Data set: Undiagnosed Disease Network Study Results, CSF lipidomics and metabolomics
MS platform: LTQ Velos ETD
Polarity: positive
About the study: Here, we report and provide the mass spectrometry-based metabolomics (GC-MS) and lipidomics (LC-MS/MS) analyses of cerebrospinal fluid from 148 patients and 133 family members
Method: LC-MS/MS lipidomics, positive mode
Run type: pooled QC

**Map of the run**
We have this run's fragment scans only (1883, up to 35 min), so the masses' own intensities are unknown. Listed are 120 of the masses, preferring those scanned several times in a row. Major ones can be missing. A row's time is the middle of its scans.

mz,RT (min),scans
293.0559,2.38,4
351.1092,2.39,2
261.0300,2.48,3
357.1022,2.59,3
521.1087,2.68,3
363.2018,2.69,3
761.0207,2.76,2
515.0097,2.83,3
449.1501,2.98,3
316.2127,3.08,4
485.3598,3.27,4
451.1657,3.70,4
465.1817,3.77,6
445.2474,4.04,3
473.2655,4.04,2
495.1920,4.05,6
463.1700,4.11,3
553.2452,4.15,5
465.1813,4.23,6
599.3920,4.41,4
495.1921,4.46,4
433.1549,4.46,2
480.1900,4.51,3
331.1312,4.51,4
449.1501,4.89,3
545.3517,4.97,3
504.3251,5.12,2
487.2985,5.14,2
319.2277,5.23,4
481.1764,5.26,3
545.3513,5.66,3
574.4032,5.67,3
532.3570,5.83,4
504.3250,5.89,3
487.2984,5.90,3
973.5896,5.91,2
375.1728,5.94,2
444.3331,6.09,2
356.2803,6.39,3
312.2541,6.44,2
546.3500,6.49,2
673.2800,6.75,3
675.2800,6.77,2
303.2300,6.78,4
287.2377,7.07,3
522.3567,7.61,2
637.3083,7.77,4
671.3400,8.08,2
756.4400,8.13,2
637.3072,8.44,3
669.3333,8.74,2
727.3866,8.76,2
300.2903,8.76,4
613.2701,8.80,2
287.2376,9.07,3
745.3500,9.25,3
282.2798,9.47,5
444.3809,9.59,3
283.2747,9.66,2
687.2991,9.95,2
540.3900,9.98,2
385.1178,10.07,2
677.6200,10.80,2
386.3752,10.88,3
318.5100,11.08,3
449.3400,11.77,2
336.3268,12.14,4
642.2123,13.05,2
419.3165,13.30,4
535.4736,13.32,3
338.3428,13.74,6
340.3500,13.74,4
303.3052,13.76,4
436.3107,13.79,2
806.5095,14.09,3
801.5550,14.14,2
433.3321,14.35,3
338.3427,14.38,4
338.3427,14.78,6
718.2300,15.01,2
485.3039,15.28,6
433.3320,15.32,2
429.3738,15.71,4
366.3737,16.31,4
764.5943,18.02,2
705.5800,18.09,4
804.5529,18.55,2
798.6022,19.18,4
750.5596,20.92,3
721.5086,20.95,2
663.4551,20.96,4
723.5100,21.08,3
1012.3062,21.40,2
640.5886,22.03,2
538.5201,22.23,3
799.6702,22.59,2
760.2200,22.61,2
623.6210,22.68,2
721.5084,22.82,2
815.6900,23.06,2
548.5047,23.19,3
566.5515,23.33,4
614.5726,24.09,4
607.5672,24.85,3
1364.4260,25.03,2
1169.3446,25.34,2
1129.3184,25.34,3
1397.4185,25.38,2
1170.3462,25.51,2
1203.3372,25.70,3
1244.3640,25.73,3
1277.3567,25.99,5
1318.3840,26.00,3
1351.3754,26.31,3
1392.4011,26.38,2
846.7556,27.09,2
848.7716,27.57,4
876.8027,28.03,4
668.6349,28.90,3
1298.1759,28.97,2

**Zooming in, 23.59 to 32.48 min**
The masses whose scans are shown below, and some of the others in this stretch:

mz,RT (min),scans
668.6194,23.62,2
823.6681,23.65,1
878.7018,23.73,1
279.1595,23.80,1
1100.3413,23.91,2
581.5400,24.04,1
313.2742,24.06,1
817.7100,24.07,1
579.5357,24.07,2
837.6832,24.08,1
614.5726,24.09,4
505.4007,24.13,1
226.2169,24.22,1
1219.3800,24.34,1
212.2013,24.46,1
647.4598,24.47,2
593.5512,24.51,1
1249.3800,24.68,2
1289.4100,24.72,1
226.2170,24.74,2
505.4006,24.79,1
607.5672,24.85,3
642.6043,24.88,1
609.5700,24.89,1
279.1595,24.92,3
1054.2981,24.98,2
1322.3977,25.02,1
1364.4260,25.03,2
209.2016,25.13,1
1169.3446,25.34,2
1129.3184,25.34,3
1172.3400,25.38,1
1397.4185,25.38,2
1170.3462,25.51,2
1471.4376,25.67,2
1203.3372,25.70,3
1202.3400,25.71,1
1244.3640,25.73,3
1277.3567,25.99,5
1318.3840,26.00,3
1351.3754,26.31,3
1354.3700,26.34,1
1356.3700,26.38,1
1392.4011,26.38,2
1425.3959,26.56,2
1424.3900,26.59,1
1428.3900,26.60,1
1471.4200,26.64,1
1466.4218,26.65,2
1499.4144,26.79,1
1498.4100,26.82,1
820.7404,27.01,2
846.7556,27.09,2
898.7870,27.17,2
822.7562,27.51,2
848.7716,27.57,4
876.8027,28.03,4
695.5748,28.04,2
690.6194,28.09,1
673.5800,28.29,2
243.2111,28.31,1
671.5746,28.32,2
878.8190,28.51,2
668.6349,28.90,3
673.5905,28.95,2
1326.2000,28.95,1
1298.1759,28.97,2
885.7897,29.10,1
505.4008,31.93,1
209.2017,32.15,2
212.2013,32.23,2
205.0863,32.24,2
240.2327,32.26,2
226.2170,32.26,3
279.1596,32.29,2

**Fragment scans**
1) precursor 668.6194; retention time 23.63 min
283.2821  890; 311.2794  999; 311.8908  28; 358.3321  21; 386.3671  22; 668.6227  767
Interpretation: The ion is C41H82NO5+. This scan alone may not settle the call.

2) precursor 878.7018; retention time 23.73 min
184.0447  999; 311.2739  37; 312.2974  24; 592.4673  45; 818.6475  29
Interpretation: Tentative composition C52H97NO7P+. This scan alone may not settle the call.

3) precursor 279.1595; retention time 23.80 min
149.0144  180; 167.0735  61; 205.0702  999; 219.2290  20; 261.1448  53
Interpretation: The ion is C16H23O4+. This scan alone may not settle the call. Much of the strong signal is not assigned to this ion.

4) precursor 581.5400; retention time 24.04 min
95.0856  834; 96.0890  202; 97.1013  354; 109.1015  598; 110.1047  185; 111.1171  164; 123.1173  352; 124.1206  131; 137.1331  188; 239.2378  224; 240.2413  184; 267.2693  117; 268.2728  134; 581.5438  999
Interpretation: Low-mass fragments fit 137.1331 C10H17+, 123.1173 C9H15+, 111.1171 C8H15+, 109.1015 C8H13+, 97.1013 C7H13+, 95.0856 C7H11+.

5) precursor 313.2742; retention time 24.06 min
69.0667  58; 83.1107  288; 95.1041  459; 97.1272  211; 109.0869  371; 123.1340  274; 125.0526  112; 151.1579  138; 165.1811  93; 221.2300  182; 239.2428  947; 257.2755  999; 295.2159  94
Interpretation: The ion is C19H37O3+. This scan alone may not settle the call.

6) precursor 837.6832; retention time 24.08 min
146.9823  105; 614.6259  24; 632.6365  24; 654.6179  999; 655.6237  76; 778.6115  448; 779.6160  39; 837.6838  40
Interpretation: Likely the lipid SM 42:1;O2 (C47H95N2O6P, [M+Na]+). (p = 0.82).
Assigned peaks: m/z 146.9823 C2H5NaO4P+ | m/z 778.6115 C44H86NNaO6P+ (C3H9N lost) | m/z 837.6838 precursor

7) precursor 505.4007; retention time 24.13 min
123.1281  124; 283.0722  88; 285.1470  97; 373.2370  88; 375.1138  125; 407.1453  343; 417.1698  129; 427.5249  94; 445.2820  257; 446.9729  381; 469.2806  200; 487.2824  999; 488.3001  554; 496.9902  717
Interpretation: Tentative composition C30H53N2O4+. This scan alone may not settle the call.

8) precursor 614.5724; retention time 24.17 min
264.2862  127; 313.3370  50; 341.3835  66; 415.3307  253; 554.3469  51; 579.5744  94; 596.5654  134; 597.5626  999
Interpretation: Tentative composition C37H76NO5+.

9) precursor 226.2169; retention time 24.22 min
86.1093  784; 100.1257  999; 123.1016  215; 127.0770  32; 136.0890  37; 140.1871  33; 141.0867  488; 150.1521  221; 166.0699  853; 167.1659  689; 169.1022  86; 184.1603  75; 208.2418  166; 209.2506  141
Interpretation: Tentative composition C14H28NO+.

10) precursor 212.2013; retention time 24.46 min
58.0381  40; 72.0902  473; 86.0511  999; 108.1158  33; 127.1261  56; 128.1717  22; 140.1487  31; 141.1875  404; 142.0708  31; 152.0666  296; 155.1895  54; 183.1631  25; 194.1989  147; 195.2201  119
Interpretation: Tentative composition C13H26NO+. This scan alone may not settle the call.

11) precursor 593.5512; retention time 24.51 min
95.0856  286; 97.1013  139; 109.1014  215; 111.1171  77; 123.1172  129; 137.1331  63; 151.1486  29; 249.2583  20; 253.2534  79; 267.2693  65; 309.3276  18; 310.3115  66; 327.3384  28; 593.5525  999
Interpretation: Tentative composition C38H73O4+.
Assigned peaks: m/z 95.0856 C7H11+ | m/z 97.1013 C7H13+ | m/z 109.1014 C8H13+ | m/z 111.1171 C8H15+ | m/z 123.1172 C9H15+ | m/z 137.1331 C10H17+ | m/z 151.1486 C11H19+ | m/z 249.2583 C18H33+ | m/z 253.2534 C17H33O+ | m/z 267.2693 C18H35O+ | m/z 593.5525 precursor

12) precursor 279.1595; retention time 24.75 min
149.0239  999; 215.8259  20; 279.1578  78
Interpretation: Ion C16H23O4+, likely [M+H]+ of C16H22O4; structure open. (p = 0.83). Class: Benzene and substituted derivatives.
Assigned peaks: m/z 149.0239 C8H5O3+ | m/z 279.1578 precursor

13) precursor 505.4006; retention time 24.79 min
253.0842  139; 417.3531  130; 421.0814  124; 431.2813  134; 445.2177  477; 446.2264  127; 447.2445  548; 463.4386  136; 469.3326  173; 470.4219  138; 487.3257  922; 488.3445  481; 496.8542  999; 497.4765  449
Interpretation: Tentative composition C30H53N2O4+. This scan alone may not settle the call.

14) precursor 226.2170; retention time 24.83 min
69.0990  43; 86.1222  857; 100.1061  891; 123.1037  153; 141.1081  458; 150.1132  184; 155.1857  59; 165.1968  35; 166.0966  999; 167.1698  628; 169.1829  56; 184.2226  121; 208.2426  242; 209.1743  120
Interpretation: Tentative composition C14H28NO+. This scan alone may not settle the call.

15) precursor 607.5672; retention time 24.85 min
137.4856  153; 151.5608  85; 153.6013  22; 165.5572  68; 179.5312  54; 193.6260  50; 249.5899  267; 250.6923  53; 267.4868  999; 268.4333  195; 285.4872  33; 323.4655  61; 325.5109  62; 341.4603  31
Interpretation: The ion is C39H75O4+. This scan alone may not settle the call.

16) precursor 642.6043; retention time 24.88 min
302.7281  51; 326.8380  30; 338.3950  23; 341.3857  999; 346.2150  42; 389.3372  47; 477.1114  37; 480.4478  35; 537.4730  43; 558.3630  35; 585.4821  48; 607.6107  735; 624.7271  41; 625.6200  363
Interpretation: Tentative composition C39H80NO5+.

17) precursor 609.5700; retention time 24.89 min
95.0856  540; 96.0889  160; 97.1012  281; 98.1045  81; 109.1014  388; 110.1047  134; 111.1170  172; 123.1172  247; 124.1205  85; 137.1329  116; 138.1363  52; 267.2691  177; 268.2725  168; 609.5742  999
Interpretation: Low-mass fragments fit 137.1329 C10H17+, 123.1172 C9H15+, 111.1170 C8H15+, 109.1014 C8H13+, 97.1012 C7H13+, 95.0856 C7H11+.

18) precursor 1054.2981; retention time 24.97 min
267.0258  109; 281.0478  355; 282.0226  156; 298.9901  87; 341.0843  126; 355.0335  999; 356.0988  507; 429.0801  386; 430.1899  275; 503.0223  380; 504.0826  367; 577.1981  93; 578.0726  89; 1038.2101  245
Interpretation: Likely siloxane background ion. This scan alone may not settle the call. (p = 0.93)

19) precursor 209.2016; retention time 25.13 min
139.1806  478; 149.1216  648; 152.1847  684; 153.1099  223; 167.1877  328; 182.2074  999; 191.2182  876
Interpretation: The ion is C13H25N2+. This scan alone may not settle the call.

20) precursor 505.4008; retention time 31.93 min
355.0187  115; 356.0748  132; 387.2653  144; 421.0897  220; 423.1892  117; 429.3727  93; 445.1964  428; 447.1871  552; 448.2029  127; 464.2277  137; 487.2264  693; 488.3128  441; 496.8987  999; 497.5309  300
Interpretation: Tentative composition C30H53N2O4+. This scan alone may not settle the call. Much of the strong signal is not assigned to this ion.

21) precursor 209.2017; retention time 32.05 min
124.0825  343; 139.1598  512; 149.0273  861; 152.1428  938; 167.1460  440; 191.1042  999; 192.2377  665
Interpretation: Tentative composition C13H25N2+. This scan alone may not settle the call.

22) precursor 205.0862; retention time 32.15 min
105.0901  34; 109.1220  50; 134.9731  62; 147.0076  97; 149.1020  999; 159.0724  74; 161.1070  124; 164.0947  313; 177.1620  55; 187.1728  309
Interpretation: Tentative composition C12H13O3+. This scan alone may not settle the call. Much of the strong signal is not assigned to this ion.

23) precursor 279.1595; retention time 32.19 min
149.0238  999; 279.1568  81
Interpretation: Ion C16H23O4+, likely [M+H]+ of C16H22O4; structure open. (p = 0.88). Class: Benzene and substituted derivatives.
Assigned peaks: m/z 149.0238 C8H5O3+ | m/z 279.1568 precursor

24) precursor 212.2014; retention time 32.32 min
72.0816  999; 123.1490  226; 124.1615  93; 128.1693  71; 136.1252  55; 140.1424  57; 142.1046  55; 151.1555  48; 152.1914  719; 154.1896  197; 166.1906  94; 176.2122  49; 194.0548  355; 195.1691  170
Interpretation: Tentative composition C13H26NO+.

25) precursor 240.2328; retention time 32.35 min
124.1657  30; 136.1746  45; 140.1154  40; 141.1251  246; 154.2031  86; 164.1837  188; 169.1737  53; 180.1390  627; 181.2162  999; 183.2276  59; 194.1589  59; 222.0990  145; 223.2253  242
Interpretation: Tentative composition C15H30NO+. This scan alone may not settle the call.

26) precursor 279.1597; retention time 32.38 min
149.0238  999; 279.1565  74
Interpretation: Ion C16H23O4+, likely [M+H]+ of C16H22O4; structure open. (p = 0.78). Class: Benzene and substituted derivatives.
Candidates for C16H22O4 [M+H]+, with the chance of each: Dibutyl phthalate, CCCCOC(=O)c1ccccc1C(=O)OCCCC (30%) | Diisobutyl phthalate, CC(C)COC(=O)c1ccccc1C(=O)OCC(C)C (7%) | Octyl hydrogen phthalate, CCCCCCCCOC(=O)c1ccccc1C(=O)O (7%) | not listed (56%)
Assigned peaks: m/z 149.0238 C8H5O3+

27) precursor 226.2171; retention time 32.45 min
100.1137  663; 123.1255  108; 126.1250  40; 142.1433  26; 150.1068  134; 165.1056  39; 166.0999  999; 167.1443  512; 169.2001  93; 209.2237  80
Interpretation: Tentative composition C14H28NO+. This scan alone may not settle the call.

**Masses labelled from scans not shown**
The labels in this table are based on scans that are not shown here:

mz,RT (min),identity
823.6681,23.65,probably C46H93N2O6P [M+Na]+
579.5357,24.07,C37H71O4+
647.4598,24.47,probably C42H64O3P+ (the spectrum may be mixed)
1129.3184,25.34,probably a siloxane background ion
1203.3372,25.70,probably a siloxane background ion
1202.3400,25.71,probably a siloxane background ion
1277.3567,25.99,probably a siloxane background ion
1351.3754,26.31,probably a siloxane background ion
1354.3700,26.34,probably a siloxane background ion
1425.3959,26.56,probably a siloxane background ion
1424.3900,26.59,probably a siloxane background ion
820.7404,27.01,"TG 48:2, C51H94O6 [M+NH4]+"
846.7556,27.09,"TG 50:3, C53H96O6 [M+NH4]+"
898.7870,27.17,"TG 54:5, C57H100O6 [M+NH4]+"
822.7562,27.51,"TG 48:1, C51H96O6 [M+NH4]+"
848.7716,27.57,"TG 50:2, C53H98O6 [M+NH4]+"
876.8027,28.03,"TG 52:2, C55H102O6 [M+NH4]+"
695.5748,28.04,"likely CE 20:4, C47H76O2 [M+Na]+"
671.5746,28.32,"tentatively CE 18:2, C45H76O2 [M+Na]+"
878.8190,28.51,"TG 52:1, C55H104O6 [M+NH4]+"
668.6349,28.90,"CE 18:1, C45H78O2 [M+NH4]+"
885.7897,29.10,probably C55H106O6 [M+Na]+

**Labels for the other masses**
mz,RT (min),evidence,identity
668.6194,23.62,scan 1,probably C41H82NO5+
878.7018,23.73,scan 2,tentatively C52H97NO7P+
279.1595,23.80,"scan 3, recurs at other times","probably C16H23O4+ (the spectrum may be mixed) (perhaps background, or a peak's tail)"
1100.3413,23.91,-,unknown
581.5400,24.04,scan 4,unknown
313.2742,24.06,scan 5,probably C19H37O3+
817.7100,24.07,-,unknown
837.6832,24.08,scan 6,"likely SM 42:1;O2, C47H95N2O6P [M+Na]+"
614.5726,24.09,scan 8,tentatively C37H76NO5+
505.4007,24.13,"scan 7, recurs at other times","tentatively C30H53N2O4+ (perhaps background, or a peak's tail)"
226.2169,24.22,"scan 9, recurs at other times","tentatively C14H28NO+ (perhaps background, or a peak's tail)"
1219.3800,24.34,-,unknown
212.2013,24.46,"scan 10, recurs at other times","tentatively C13H26NO+ (perhaps background, or a peak's tail)"
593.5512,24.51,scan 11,tentatively C38H73O4+
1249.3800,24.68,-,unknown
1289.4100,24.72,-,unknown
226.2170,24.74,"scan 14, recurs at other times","tentatively C14H28NO+ (perhaps background, or a peak's tail)"
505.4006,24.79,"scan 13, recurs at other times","tentatively C30H53N2O4+ (perhaps background, or a peak's tail)"
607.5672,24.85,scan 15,probably C39H75O4+
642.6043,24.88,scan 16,tentatively C39H80NO5+
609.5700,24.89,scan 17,unknown
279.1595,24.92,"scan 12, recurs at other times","probably C16H22O4 [M+H]+ (perhaps background, or a peak's tail)"
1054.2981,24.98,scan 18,probably a siloxane background ion
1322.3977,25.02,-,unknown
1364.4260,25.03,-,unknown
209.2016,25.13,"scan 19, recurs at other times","probably C13H25N2+ (perhaps background, or a peak's tail)"
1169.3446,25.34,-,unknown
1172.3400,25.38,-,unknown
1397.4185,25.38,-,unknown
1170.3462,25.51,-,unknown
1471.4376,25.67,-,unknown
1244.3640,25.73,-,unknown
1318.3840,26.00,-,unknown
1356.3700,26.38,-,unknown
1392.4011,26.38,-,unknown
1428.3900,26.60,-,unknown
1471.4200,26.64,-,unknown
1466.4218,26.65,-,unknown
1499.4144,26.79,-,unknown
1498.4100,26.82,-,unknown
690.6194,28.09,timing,probably [M+NH4]+ of the molecule that gives 695.5748 (likely CE 20:4)
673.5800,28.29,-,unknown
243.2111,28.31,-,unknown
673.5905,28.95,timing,probably [M+Na]+ of the molecule that gives 668.6349 (CE 18:1)
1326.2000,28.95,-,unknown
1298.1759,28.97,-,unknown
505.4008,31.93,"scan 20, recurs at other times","tentatively C30H53N2O4+ (the spectrum may be mixed) (perhaps background, or a peak's tail)"
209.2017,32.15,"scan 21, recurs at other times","tentatively C13H25N2+ (perhaps background, or a peak's tail)"
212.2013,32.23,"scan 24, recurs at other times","tentatively C13H26NO+ (perhaps background, or a peak's tail)"
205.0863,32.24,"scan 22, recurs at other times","tentatively C12H13O3+ (the spectrum may be mixed) (perhaps background, or a peak's tail)"
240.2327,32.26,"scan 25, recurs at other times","tentatively C15H30NO+ (perhaps background, or a peak's tail)"
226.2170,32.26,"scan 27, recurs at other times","tentatively C14H28NO+ (perhaps background, or a peak's tail)"
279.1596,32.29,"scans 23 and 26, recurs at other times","probably C16H22O4 [M+H]+ (perhaps background, or a peak's tail)"

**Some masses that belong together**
- At 28.04 min, 2 masses probably come from one molecule, likely CE 20:4 (C47H76O2): 695.5748 [M+Na]+ and 690.6194 [M+NH4]+.
- At 28.90 min, 2 masses probably come from one molecule, CE 18:1 (C45H78O2): 668.6349 [M+NH4]+ and 673.5905 [M+Na]+.